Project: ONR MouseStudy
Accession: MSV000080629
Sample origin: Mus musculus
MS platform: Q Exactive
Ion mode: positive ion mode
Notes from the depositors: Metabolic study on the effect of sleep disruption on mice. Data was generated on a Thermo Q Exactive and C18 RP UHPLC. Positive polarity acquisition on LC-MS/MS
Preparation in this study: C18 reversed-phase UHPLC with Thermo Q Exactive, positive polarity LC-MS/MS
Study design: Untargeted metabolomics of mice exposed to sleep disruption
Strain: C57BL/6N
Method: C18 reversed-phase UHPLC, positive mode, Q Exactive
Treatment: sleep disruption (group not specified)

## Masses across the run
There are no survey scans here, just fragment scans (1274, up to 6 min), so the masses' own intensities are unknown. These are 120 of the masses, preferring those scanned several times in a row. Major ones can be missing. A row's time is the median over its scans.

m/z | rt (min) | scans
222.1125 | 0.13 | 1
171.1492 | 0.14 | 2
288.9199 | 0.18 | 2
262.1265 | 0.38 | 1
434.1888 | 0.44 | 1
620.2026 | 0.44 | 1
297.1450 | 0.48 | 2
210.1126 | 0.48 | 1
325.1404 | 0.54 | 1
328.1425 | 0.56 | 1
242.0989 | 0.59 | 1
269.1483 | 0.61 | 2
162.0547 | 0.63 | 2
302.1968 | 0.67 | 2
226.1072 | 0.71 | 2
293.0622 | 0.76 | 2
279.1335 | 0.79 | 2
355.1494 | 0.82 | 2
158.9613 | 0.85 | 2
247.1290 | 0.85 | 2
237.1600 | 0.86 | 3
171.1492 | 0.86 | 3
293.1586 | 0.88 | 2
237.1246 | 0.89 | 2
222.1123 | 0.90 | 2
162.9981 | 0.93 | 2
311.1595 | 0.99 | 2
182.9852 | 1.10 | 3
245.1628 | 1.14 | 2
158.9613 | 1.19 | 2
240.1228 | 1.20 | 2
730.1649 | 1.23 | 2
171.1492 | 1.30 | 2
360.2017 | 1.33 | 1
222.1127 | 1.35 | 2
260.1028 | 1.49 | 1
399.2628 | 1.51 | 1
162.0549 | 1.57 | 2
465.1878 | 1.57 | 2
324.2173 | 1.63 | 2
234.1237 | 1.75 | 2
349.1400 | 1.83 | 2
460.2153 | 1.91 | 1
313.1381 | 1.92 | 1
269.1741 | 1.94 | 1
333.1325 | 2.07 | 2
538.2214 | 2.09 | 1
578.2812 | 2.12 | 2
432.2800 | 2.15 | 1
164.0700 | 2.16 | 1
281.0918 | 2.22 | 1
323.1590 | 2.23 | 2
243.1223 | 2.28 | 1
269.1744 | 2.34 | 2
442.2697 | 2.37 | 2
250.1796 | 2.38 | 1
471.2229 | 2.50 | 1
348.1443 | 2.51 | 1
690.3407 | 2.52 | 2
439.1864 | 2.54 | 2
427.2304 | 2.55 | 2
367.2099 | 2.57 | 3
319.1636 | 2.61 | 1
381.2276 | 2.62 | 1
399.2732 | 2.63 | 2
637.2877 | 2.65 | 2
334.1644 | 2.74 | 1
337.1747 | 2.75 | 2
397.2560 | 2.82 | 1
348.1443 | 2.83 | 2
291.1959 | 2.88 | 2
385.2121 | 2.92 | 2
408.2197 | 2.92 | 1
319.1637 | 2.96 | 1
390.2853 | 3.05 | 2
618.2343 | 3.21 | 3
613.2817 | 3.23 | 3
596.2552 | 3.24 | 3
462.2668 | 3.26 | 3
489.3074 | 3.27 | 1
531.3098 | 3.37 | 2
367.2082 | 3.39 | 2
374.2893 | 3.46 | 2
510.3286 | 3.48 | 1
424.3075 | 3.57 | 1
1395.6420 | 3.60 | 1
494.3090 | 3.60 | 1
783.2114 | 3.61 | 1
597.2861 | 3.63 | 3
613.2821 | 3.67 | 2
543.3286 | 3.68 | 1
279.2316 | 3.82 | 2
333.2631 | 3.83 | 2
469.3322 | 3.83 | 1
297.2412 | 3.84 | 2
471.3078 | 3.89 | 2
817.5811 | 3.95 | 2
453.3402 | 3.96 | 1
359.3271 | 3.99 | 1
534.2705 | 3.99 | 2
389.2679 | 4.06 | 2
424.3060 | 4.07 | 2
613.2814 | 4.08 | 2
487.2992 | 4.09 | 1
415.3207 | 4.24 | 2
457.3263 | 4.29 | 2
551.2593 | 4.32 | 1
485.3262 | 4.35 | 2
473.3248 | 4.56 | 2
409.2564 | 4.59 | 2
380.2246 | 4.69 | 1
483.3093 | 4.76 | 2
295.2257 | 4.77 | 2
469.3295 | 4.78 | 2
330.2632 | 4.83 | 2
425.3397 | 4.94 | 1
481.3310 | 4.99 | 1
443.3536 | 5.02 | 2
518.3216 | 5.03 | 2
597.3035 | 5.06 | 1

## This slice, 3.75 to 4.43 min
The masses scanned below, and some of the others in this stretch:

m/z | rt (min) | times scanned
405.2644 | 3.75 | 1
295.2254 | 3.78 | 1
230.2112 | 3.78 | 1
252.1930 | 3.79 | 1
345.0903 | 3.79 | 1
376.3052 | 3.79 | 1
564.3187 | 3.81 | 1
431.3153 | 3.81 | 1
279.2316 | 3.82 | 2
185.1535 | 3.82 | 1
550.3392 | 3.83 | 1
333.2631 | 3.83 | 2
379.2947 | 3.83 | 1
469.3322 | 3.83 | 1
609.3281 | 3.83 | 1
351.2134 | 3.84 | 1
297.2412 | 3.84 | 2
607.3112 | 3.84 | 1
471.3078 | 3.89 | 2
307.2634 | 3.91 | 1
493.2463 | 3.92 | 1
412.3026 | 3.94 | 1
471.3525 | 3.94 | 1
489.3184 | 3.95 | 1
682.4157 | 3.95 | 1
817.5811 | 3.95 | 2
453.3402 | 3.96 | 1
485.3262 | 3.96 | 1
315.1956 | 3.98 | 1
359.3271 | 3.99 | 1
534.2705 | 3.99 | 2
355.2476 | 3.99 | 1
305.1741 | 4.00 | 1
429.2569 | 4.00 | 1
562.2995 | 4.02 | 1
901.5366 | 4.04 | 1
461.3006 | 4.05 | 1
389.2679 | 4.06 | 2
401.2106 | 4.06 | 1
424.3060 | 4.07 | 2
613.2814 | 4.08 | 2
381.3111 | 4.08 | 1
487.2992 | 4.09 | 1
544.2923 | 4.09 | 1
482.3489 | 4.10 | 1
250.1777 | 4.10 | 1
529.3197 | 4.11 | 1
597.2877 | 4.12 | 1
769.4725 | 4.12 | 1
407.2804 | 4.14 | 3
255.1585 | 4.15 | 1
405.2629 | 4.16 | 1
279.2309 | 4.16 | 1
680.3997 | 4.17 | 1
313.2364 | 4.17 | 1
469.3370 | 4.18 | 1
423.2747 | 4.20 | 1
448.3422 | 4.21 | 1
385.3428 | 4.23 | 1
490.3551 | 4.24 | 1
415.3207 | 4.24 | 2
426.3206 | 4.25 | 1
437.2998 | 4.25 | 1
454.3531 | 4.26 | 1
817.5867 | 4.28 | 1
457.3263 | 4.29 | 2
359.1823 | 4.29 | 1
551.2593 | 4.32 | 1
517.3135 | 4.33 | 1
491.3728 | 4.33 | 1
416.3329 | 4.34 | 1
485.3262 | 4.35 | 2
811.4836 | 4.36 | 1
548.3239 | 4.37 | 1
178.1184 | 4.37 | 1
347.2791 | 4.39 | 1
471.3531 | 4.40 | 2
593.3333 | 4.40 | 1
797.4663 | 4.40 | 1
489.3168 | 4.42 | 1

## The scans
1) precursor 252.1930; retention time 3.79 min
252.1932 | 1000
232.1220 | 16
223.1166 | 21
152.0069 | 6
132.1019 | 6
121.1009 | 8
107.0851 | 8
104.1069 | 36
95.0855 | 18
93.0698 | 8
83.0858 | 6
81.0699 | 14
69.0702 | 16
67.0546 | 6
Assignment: Likely formula C13H27NO2 ([M+Na]+, ion C13H27NNaO2+). Likely class: Fatty Acyls. Another ion of the same compound would help confirm this.
Peak assignments:
- m/z 67.0546 C5H7+
- m/z 69.0702 C5H9+
- m/z 81.0699 C6H9+
- m/z 83.0858 C6H11+
- m/z 93.0698 C7H9+
- m/z 95.0855 C7H11+
- m/z 104.1069 C5H14NO+
- m/z 107.0851 C8H11+
- m/z 132.1019 C6H14NO2+
- m/z 252.1932 C13H27NNaO2+ precursor

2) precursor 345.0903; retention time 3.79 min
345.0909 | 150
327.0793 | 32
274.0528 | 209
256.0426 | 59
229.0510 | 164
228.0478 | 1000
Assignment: Tentative composition C17H17N2O4S+. A better scan would help confirm this.
Peak assignments:
- m/z 228.0478 C13H10NOS+
- m/z 256.0426 C14H10NO2S+
- m/z 274.0528 C14H12NO3S+
- m/z 345.0909 C17H17N2O4S+ precursor

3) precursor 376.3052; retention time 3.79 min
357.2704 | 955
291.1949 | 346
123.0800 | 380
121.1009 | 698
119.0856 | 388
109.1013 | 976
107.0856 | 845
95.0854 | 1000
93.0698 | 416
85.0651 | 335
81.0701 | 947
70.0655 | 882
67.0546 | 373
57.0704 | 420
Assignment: Tentative composition C20H42NO5+.
Peak assignments:
- m/z 57.0704 C4H9+
- m/z 67.0546 C5H7+
- m/z 81.0701 C6H9+
- m/z 85.0651 C5H9O+
- m/z 93.0698 C7H9+
- m/z 95.0854 C7H11+
- m/z 107.0856 C8H11+
- m/z 109.1013 C8H13+
- m/z 119.0856 C9H11+
- m/z 123.0800 C8H11O+

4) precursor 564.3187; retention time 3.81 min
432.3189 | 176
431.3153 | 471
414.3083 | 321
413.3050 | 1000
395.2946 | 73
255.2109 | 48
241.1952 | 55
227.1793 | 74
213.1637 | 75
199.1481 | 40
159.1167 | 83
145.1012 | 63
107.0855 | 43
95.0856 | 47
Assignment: Likely formula C27H46O9S ([M+NH4]+, ion C27H50NO9S+). Likely class: Steroids and steroid derivatives.
Peak assignments:
- m/z 95.0856 C7H11+
- m/z 107.0855 C8H11+
- m/z 145.1012 C11H13+
- m/z 159.1167 C12H15+
- m/z 199.1481 C15H19+
- m/z 213.1637 C16H21+
- m/z 227.1793 C17H23+
- m/z 241.1952 C18H25+
- m/z 255.2109 C19H27+
- m/z 395.2946 C24H43O2S+
- m/z 413.3050 C24H45O3S+
- m/z 431.3153 C24H47O4S+

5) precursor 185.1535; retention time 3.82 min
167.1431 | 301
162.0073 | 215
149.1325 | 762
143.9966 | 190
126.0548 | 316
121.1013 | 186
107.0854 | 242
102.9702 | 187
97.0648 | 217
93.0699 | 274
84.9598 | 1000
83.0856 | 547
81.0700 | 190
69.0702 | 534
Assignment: Composition C11H21O2+; not identified further.
Peak assignments:
- m/z 69.0702 C5H9+
- m/z 81.0700 C6H9+
- m/z 83.0856 C6H11+
- m/z 93.0699 C7H9+
- m/z 97.0648 C6H9O+
- m/z 107.0854 C8H11+
- m/z 149.1325 C11H17+
- m/z 167.1431 C11H19O+

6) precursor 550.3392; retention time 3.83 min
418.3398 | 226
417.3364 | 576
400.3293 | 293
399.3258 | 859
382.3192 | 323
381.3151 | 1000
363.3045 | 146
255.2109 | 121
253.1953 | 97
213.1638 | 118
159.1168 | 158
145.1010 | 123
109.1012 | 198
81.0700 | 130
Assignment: Likely formula C27H48O8S ([M+NH4]+, ion C27H52NO8S+). Likely class: Steroids and steroid derivatives.
Peak assignments:
- m/z 81.0700 C6H9+
- m/z 109.1012 C8H13+
- m/z 145.1010 C11H13+
- m/z 159.1168 C12H15+
- m/z 213.1638 C16H21+
- m/z 253.1953 C19H25+
- m/z 255.2109 C19H27+
- m/z 399.3258 C24H47O2S+
- m/z 417.3364 C24H49O3S+
Ranked candidates for C27H48O8S [M+NH4]+:
- CC(CCCC(C)(O)COS(=O)(=O)O)C1CCC2C3C(O)CC4CC(O)CCC4(C)C3CC(O)C12C (0.14)
- 5b-Cyprinol sulfate, CC(CCCC(CO)COS(=O)(=O)O)C1CCC2C3C(O)CC4CC(O)CCC4(C)C3CC(O)C12C (0.06)
- CC(CO)C(CCC(C)C1CCC2C3C(O)CC4CC(O)CCC4(C)C3CC(O)C12C)OS(=O)(=O)O (in silico) (0.03)
- none of these (0.77)

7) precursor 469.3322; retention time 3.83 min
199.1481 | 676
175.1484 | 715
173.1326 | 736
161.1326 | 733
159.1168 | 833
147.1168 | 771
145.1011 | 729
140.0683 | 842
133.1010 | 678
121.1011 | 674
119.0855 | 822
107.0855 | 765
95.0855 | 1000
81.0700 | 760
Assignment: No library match. Formula: undetermined. Small ions: 173.1326 C13H17+, 161.1326 C12H17+, 159.1168 C12H15+, 147.1168 C11H15+, 145.1011 C11H13+, 133.1010 C10H13+, 119.0855 C9H11+, 107.0855 C8H11+, 95.0855 C7H11+, 81.0700 C6H9+.

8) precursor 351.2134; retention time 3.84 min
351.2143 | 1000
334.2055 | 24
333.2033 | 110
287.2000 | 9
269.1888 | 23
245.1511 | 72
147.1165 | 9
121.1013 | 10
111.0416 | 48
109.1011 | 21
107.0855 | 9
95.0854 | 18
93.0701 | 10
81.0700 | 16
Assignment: Likely formula C18H32O5 ([M+Na]+, ion C18H32NaO5+).
Peak assignments:
- m/z 81.0700 C6H9+
- m/z 93.0701 C7H9+
- m/z 95.0854 C7H11+
- m/z 107.0855 C8H11+
- m/z 109.1011 C8H13+
- m/z 111.0416 C4H8NaO2+
- m/z 147.1165 C11H15+
- m/z 245.1511 C14H22NaO2+
- m/z 287.2000 C17H28NaO2+
- m/z 333.2033 C18H30NaO4+
- m/z 351.2143 C18H32NaO5+ precursor

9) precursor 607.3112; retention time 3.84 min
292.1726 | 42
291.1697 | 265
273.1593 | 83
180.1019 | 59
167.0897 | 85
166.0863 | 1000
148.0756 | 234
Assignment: Tentative composition C33H43N4O7+.
Peak assignments:
- m/z 148.0756 C9H10NO+
- m/z 166.0863 C9H12NO2+
- m/z 180.1019 C10H14NO2+
- m/z 273.1593 C16H21N2O2+
- m/z 291.1697 C16H23N2O3+

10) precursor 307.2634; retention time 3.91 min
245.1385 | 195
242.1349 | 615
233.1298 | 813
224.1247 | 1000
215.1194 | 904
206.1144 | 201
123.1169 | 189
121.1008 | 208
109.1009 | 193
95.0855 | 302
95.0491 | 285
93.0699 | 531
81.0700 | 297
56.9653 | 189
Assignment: Tentative composition C20H35O2+. Much of the strong signal is not assigned to this ion.

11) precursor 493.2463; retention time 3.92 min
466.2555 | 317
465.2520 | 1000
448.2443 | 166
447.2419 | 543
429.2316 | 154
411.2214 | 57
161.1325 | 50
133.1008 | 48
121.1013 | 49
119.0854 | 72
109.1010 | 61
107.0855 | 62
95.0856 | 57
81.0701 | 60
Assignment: Tentative composition C26H37O9+. A better scan would help confirm this.

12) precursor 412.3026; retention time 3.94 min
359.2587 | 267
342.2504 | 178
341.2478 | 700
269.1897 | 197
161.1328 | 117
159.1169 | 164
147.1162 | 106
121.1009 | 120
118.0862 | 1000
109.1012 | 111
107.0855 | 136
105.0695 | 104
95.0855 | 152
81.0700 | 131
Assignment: Composition C23H42NO5+; not identified further. Likely class: Steroids and steroid derivatives. A better scan would help confirm this.
Peak assignments:
- m/z 81.0700 C6H9+
- m/z 95.0855 C7H11+
- m/z 105.0695 C8H9+
- m/z 107.0855 C8H11+
- m/z 109.1012 C8H13+
- m/z 147.1162 C11H15+
- m/z 159.1169 C12H15+
- m/z 161.1328 C12H17+
- m/z 341.2478 C23H33O2+
- m/z 359.2587 C23H35O3+

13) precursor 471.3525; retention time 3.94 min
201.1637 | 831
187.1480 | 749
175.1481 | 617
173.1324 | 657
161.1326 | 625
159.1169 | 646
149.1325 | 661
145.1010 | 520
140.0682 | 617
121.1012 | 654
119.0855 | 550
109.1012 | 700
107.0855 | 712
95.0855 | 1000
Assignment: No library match. Formula: undetermined. Small ions: 173.1324 C13H17+, 161.1326 C12H17+, 159.1169 C12H15+, 149.1325 C11H17+, 145.1010 C11H13+, 119.0855 C9H11+, 109.1012 C8H13+, 107.0855 C8H11+, 95.0855 C7H11+.

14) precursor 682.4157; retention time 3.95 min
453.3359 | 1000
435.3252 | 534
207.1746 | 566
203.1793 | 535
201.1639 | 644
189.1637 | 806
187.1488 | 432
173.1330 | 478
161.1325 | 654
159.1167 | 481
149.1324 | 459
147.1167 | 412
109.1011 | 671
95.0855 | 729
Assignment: Composition C36H60NO11+; not identified further.
Peak assignments:
- m/z 95.0855 C7H11+
- m/z 109.1011 C8H13+
- m/z 147.1167 C11H15+
- m/z 149.1324 C11H17+
- m/z 159.1167 C12H15+
- m/z 161.1325 C12H17+
- m/z 173.1330 C13H17+
- m/z 187.1488 C14H19+
- m/z 189.1637 C14H21+
- m/z 201.1639 C15H21+
- m/z 203.1793 C15H23+
- m/z 207.1746 C14H23O+
- m/z 453.3359 C30H45O3+

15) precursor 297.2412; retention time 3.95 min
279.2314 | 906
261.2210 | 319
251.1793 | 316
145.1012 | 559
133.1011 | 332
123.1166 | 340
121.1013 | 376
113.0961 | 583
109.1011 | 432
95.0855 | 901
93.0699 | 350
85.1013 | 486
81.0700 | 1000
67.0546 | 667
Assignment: Composition C18H33O3+; not identified further. A better scan would help confirm this.
Peak assignments:
- m/z 67.0546 C5H7+
- m/z 81.0700 C6H9+
- m/z 85.1013 C6H13+
- m/z 93.0699 C7H9+
- m/z 95.0855 C7H11+
- m/z 109.1011 C8H13+
- m/z 113.0961 C7H13O+
- m/z 123.1166 C9H15+
- m/z 133.1011 C10H13+
- m/z 145.1012 C11H13+
- m/z 261.2210 C18H29O+
- m/z 279.2314 C18H31O2+

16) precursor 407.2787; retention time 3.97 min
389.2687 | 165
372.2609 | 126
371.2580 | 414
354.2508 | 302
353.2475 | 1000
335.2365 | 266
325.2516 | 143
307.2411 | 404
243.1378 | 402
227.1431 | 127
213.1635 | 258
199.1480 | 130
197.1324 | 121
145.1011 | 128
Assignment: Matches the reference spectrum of 3-alpha-7-beta-12-keto. Formula C24H38O5, ion [M+H]+, structure CC(CCC(=O)O)C1CCC2C3C(O)CC4CC(O)CCC4(C)C3CC(=O)C12C.
Peak assignments:
- m/z 145.1011 C11H13+
- m/z 197.1324 C15H17+
- m/z 199.1480 C15H19+
- m/z 213.1635 C16H21+
- m/z 307.2411 C23H31+
- m/z 325.2516 C23H33O+
- m/z 335.2365 C24H31O+
- m/z 353.2475 C24H33O2+
- m/z 371.2580 C24H35O3+
- m/z 389.2687 C24H37O4+

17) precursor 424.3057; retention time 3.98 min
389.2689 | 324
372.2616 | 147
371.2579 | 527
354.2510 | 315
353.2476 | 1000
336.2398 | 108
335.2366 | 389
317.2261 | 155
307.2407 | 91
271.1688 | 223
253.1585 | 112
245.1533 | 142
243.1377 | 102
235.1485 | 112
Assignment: Comes out with scan 16, and the two masses fit one molecule, C24H38O5, as [M+H]+ there and [M+NH4]+ here. From this scan alone: Tentatively 7-Ketodeoxycholic acid, CC(CCC(=O)O)C1CCC2C3C(=O)CC4CC(O)CCC4(C)C3CC(O)C12C (C24H38O5, [M+NH4]+).
Peak assignments:
- m/z 307.2407 C23H31+
- m/z 335.2366 C24H31O+
- m/z 353.2476 C24H33O2+
- m/z 371.2579 C24H35O3+
- m/z 389.2689 C24H37O4+
Ranked candidates for C24H38O5 [M+NH4]+:
- 7-Ketodeoxycholic acid, CC(CCC(=O)O)C1CCC2C3C(=O)CC4CC(O)CCC4(C)C3CC(O)C12C (0.66)
- none of these (0.34)

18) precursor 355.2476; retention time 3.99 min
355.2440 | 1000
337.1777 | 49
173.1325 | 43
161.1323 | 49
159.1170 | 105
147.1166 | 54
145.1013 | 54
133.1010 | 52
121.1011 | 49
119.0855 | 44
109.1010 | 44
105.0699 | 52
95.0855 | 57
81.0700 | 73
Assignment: Level 3: C20H34O5 | [M+H]+ | CC1CCC2(CO)C(C(=O)O)=CCCC2C1(C)CCC(CO)CCO or isomer.
Peak assignments:
- m/z 81.0700 C6H9+
- m/z 95.0855 C7H11+
- m/z 105.0699 C8H9+
- m/z 109.1010 C8H13+
- m/z 119.0855 C9H11+
- m/z 133.1010 C10H13+
- m/z 145.1013 C11H13+
- m/z 147.1166 C11H15+
- m/z 159.1170 C12H15+
- m/z 161.1323 C12H17+
- m/z 173.1325 C13H17+
- m/z 355.2440 C20H35O5+ precursor

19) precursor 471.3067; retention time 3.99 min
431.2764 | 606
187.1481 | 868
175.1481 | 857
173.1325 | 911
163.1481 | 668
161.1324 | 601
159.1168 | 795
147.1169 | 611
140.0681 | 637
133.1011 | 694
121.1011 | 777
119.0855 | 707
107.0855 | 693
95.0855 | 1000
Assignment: Likely formula C29H42O5 ([M+H]+, ion C29H43O5+).
Peak assignments:
- m/z 95.0855 C7H11+
- m/z 107.0855 C8H11+
- m/z 119.0855 C9H11+
- m/z 133.1011 C10H13+
- m/z 147.1169 C11H15+
- m/z 159.1168 C12H15+
- m/z 161.1324 C12H17+
- m/z 163.1481 C12H19+
- m/z 173.1325 C13H17+
- m/z 175.1481 C13H19+
- m/z 187.1481 C14H19+
- m/z 431.2764 C26H39O5+

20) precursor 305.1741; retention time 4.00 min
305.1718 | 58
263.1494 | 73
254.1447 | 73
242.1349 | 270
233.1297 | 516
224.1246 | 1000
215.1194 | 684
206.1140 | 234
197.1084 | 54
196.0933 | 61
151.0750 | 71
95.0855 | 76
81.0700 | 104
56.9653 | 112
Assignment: Composition C18H25O4+; not identified further. A better scan would help confirm this. Much of the strong signal is not assigned to this ion.

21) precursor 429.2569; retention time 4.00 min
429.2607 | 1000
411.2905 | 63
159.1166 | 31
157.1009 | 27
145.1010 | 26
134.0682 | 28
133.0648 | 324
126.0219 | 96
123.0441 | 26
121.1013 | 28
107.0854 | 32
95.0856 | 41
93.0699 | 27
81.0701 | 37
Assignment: Likely formula C24H38O5 ([M+Na]+, ion C24H38NaO5+). A better scan would help confirm this.
Peak assignments:
- m/z 81.0701 C6H9+
- m/z 93.0699 C7H9+
- m/z 95.0856 C7H11+
- m/z 107.0854 C8H11+
- m/z 123.0441 C7H7O2+
- m/z 133.0648 C9H9O+
- m/z 145.1010 C11H13+
- m/z 157.1009 C12H13+
- m/z 159.1166 C12H15+
- m/z 429.2607 C24H38NaO5+ precursor
Ranked candidates for C24H38O5 [M+Na]+:
- 3-Dehydrocholic acid, CC(CCC(=O)O)C1CCC2C3C(O)CC4CC(=O)CCC4(C)C3CC(O)C12C (0.21)
- 3alpha,6beta,7beta-Trihydroxy-5beta-chol-22-en-24-oic Acid, CC(C=CC(=O)O)C1CCC2C3C(O)C(O)C4CC(O)CCC4(C)C3CCC12C (0.05)
- none of these (0.74)

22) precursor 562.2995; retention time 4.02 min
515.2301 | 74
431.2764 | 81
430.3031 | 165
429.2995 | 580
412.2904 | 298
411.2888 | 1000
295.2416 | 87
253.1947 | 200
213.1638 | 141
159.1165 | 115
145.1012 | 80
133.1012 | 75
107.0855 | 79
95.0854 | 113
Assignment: Tentative composition C27H48NO9S+. A better scan would help confirm this.

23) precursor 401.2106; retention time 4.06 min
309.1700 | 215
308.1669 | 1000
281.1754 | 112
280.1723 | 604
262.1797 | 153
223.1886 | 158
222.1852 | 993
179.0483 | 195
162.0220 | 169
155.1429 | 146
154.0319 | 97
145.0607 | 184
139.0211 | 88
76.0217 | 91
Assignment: Likely formula C19H32N2O5S ([M+H]+, ion C19H33N2O5S+). Likely class: Carboxylic acids and derivatives.
Peak assignments:
- m/z 76.0217 C2H6NS+
- m/z 139.0211 C7H7OS+
- m/z 145.0607 C5H9N2O3+
- m/z 154.0319 C7H8NOS+
- m/z 155.1429 C10H19O+
- m/z 162.0220 C5H8NO3S+
- m/z 222.1852 C14H24NO+
- m/z 262.1797 C16H24NO2+
- m/z 280.1723 C16H26NOS+
- m/z 308.1669 C17H26NO2S+

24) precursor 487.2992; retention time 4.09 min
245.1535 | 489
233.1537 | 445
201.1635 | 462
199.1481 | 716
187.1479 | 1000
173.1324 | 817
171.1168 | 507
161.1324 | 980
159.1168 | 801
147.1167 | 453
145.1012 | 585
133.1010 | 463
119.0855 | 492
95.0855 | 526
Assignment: Likely formula C27H44O6 ([M+Na]+, ion C27H44NaO6+). Another ion of the same compound would help confirm this.
Peak assignments:
- m/z 95.0855 C7H11+
- m/z 119.0855 C9H11+
- m/z 133.1010 C10H13+
- m/z 145.1012 C11H13+
- m/z 147.1167 C11H15+
- m/z 159.1168 C12H15+
- m/z 161.1324 C12H17+
- m/z 171.1168 C13H15+
- m/z 173.1324 C13H17+
- m/z 187.1479 C14H19+
- m/z 199.1481 C15H19+
- m/z 201.1635 C15H21+
- m/z 233.1537 C15H21O2+
- m/z 245.1535 C16H21O2+

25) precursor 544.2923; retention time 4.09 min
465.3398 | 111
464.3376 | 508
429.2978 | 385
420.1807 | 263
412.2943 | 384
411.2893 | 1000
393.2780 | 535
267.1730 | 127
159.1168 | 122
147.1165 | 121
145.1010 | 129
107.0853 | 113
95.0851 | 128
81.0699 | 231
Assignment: Composition C27H46NO8S+; not identified further. A better scan would help confirm this.
Peak assignments:
- m/z 81.0699 C6H9+
- m/z 95.0851 C7H11+
- m/z 107.0853 C8H11+
- m/z 145.1010 C11H13+
- m/z 147.1165 C11H15+
- m/z 159.1168 C12H15+
- m/z 267.1730 C19H23O+
- m/z 411.2893 C24H43O3S+
- m/z 464.3376 C27H46NO5+

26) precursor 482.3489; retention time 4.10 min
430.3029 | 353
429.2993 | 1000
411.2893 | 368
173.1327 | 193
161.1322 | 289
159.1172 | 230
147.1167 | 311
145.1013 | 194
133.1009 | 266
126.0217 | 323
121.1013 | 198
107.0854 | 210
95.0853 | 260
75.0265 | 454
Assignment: Likely formula C27H44O6 ([M+NH4]+, ion C27H48NO6+).
Peak assignments:
- m/z 95.0853 C7H11+
- m/z 107.0854 C8H11+
- m/z 133.1009 C10H13+
- m/z 145.1013 C11H13+
- m/z 147.1167 C11H15+
- m/z 159.1172 C12H15+
- m/z 161.1322 C12H17+
- m/z 173.1327 C13H17+
- m/z 411.2893 C27H39O3+
- m/z 429.2993 C27H41O4+

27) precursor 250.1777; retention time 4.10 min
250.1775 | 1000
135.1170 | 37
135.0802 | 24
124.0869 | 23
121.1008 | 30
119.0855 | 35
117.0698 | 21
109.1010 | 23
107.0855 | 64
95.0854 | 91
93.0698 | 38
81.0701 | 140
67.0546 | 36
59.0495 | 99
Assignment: [M+Na]+ of C13H25NO2; a weak lead is 13-aminotridec-8-enoic acid, NCCCCC=CCCCCCCC(=O)O or something close to it. Another ion of the same compound would help confirm this.
Peak assignments:
- m/z 59.0495 C3H7O+
- m/z 67.0546 C5H7+
- m/z 81.0701 C6H9+
- m/z 93.0698 C7H9+
- m/z 95.0854 C7H11+
- m/z 107.0855 C8H11+
- m/z 109.1010 C8H13+
- m/z 117.0698 C9H9+
- m/z 119.0855 C9H11+
- m/z 135.0802 C9H11O+
- m/z 135.1170 C10H15+
- m/z 250.1775 C13H25NNaO2+ precursor

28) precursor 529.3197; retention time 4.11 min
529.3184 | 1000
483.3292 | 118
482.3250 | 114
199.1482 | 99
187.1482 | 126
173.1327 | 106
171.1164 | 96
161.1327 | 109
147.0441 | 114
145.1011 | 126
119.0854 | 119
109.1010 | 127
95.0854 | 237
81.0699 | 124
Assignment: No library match. Candidate ion formulas, none certain: C28H49O7S+ 0.25. Small ions: 173.1327 C13H17+, 161.1327 C12H17+, 145.1011 C11H13+, 119.0854 C9H11+, 109.1010 C8H13+, 95.0854 C7H11+, 81.0699 C6H9+.

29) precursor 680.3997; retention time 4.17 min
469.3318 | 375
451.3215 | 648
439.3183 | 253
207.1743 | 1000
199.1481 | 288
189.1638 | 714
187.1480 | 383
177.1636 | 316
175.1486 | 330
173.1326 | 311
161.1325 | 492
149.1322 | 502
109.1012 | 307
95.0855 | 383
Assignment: [M+NH4]+ of C36H54O11; a weak lead is CC1(C(=O)O)CC(=O)C2(C)CCC3(C)C(=CCC4C5(C)CCC(OC6OC(C(=O)O)C(O)C(O)C6O)C(C)(CO)C5CCC43C)C2C1 or something close to it.
Peak assignments:
- m/z 95.0855 C7H11+
- m/z 109.1012 C8H13+
- m/z 149.1322 C11H17+
- m/z 161.1325 C12H17+
- m/z 173.1326 C13H17+
- m/z 175.1486 C13H19+
- m/z 177.1636 C13H21+
- m/z 187.1480 C14H19+
- m/z 189.1638 C14H21+
- m/z 199.1481 C15H19+
- m/z 207.1743 C14H23O+
- m/z 439.3183 C29H43O3+
- m/z 451.3215 C30H43O3+
- m/z 469.3318 C30H45O4+

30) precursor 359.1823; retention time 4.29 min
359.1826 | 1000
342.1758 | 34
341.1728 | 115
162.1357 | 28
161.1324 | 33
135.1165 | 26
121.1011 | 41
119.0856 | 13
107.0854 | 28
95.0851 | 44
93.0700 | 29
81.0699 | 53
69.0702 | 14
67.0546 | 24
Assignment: Likely formula C19H28O5 ([M+Na]+, ion C19H28NaO5+).
Peak assignments:
- m/z 67.0546 C5H7+
- m/z 69.0702 C5H9+
- m/z 81.0699 C6H9+
- m/z 93.0700 C7H9+
- m/z 95.0851 C7H11+
- m/z 107.0854 C8H11+
- m/z 119.0856 C9H11+
- m/z 135.1165 C10H15+
- m/z 161.1324 C12H17+
- m/z 341.1728 C19H26NaO4+
- m/z 359.1826 C19H28NaO5+ precursor

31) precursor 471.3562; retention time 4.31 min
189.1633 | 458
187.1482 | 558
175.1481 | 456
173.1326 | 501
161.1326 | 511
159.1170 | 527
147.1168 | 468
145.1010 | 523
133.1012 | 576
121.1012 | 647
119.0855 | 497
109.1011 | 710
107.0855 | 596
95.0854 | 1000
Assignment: C29H47N2O3+ fits the precursor's mass; [M+H]+ of C29H46N2O3. Structure not assigned.
Peak assignments:
- m/z 95.0854 C7H11+
- m/z 107.0855 C8H11+
- m/z 109.1011 C8H13+
- m/z 119.0855 C9H11+
- m/z 133.1012 C10H13+
- m/z 145.1010 C11H13+
- m/z 147.1168 C11H15+
- m/z 159.1170 C12H15+
- m/z 161.1326 C12H17+
- m/z 173.1326 C13H17+
- m/z 175.1481 C13H19+
- m/z 187.1482 C14H19+
- m/z 189.1633 C14H21+

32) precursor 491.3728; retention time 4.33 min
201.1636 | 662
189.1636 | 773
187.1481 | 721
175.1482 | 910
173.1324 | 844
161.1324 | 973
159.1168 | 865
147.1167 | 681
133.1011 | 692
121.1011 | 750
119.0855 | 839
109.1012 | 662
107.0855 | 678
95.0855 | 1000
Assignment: Composition C30H51O5+; not identified further. Likely class: Prenol lipids.
Peak assignments:
- m/z 95.0855 C7H11+
- m/z 107.0855 C8H11+
- m/z 109.1012 C8H13+
- m/z 119.0855 C9H11+
- m/z 133.1011 C10H13+
- m/z 147.1167 C11H15+
- m/z 159.1168 C12H15+
- m/z 161.1324 C12H17+
- m/z 173.1324 C13H17+
- m/z 175.1482 C13H19+
- m/z 187.1481 C14H19+
- m/z 189.1636 C14H21+
- m/z 201.1636 C15H21+

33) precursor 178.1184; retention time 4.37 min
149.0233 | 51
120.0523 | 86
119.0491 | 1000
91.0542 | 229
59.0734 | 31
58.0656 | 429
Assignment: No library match. Formula: undetermined. Small ions: 58.0656 C3H8N+.

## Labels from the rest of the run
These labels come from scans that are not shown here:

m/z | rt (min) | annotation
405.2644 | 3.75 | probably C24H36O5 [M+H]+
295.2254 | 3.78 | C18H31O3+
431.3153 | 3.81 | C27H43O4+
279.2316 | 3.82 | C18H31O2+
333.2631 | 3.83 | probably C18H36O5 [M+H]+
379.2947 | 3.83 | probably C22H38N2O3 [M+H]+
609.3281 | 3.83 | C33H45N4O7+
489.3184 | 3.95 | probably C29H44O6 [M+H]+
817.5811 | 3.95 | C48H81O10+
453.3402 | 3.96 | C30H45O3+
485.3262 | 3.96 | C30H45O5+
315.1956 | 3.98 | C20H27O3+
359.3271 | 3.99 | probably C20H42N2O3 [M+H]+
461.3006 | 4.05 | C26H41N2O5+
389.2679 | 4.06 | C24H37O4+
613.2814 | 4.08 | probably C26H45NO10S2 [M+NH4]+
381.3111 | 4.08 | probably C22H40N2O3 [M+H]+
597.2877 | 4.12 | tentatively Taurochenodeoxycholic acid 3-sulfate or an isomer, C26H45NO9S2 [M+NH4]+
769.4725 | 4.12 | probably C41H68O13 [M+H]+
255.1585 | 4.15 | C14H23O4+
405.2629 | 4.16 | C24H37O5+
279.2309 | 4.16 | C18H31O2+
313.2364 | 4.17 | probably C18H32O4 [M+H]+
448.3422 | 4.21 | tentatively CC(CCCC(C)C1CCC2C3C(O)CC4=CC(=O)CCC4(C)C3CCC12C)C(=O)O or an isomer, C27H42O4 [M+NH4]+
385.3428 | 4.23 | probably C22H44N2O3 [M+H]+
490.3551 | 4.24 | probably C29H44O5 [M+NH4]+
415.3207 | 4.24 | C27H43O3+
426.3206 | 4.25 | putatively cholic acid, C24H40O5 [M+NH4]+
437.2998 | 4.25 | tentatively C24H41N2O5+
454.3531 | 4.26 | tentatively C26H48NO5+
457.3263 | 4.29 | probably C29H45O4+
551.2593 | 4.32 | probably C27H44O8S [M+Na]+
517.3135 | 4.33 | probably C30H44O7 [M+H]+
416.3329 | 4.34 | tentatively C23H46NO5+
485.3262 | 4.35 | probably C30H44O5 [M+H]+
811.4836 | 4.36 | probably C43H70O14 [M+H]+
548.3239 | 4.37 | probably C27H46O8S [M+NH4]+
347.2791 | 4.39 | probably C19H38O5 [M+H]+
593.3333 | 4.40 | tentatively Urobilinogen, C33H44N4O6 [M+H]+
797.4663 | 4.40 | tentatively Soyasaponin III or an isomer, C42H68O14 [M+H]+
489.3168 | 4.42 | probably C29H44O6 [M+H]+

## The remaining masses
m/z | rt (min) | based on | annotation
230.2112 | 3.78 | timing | probably [M+H]+ of the molecule that gives 252.1930 (C13H27NO2)
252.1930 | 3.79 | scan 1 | probably C13H27NO2 [M+Na]+
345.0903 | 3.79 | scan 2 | tentatively C17H17N2O4S+
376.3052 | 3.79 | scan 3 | tentatively C20H42NO5+
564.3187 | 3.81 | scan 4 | probably C27H46O9S [M+NH4]+
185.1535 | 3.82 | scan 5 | C11H21O2+
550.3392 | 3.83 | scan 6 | probably C27H48O8S [M+NH4]+
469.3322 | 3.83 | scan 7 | unassigned
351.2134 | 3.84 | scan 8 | probably C18H32O5 [M+Na]+
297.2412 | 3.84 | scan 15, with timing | probably [M+H-2H2O]+ of the molecule that gives 333.2631 (C18H36O5)
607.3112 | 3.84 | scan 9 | tentatively C33H43N4O7+
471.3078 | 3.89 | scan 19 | probably C29H42O5 [M+H]+
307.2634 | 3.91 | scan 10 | tentatively C20H35O2+ (the spectrum may be mixed)
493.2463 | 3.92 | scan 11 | tentatively C26H37O9+
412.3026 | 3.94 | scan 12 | probably C23H42NO5+
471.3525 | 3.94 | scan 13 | unassigned
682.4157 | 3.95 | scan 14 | C36H60NO11+
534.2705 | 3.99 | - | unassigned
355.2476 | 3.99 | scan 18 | tentatively CC1CCC2(CO)C(C(=O)O)=CCCC2C1(C)CCC(CO)CCO or an isomer, C20H34O5 [M+H]+
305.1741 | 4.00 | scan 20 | probably C18H25O4+ (the spectrum may be mixed)
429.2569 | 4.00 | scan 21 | probably C24H38O5 [M+Na]+
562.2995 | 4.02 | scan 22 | tentatively C27H48NO9S+
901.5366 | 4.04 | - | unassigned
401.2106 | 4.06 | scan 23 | probably C19H32N2O5S [M+H]+
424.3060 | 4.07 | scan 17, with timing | tentatively 7-Ketodeoxycholic acid, C24H38O5 [M+NH4]+, though it may just be [M+NH4]+ of the molecule that gives 407.2804 (putatively 3-alpha-7-beta-12-keto)
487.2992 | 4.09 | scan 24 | probably C27H44O6 [M+Na]+
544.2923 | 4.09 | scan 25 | probably C27H46NO8S+
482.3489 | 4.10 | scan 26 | probably C27H44O6 [M+NH4]+
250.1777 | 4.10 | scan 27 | tentatively 13-aminotridec-8-enoic acid or an isomer, C13H25NO2 [M+Na]+
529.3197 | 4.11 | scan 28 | unassigned
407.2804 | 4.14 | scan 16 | putatively 3-alpha-7-beta-12-keto, C24H38O5 [M+H]+
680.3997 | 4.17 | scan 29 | tentatively CC1(C(=O)O)CC(=O)C2(C)CCC3(C)C(=CCC4C5(C)CCC(OC6OC(C(=O)O)C(O)C(O)C6O)C(C)(CO)C5CCC43C)C2C1 or an isomer, C36H54O11 [M+NH4]+
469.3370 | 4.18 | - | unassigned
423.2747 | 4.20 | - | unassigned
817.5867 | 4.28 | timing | probably [2M+H]+ of the molecule that gives 426.3206 (putatively cholic acid)
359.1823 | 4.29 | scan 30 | probably C19H28O5 [M+Na]+
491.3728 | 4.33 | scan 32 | C30H51O5+
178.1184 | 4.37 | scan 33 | unassigned
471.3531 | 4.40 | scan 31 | probably C29H46N2O3 [M+H]+

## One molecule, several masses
- At 3.79 min, 2 masses probably come from one molecule, C13H27NO2: 252.1930 [M+Na]+ and 230.2112 [M+H]+.
- At 3.83 min, 2 masses probably come from one molecule, C18H36O5: 333.2631 [M+H]+ and 297.2412 [M+H-2H2O]+.
- At 4.25 min, 2 masses probably come from one molecule, putatively cholic acid (C24H40O5): 426.3206 [M+NH4]+ and 817.5867 [2M+H]+.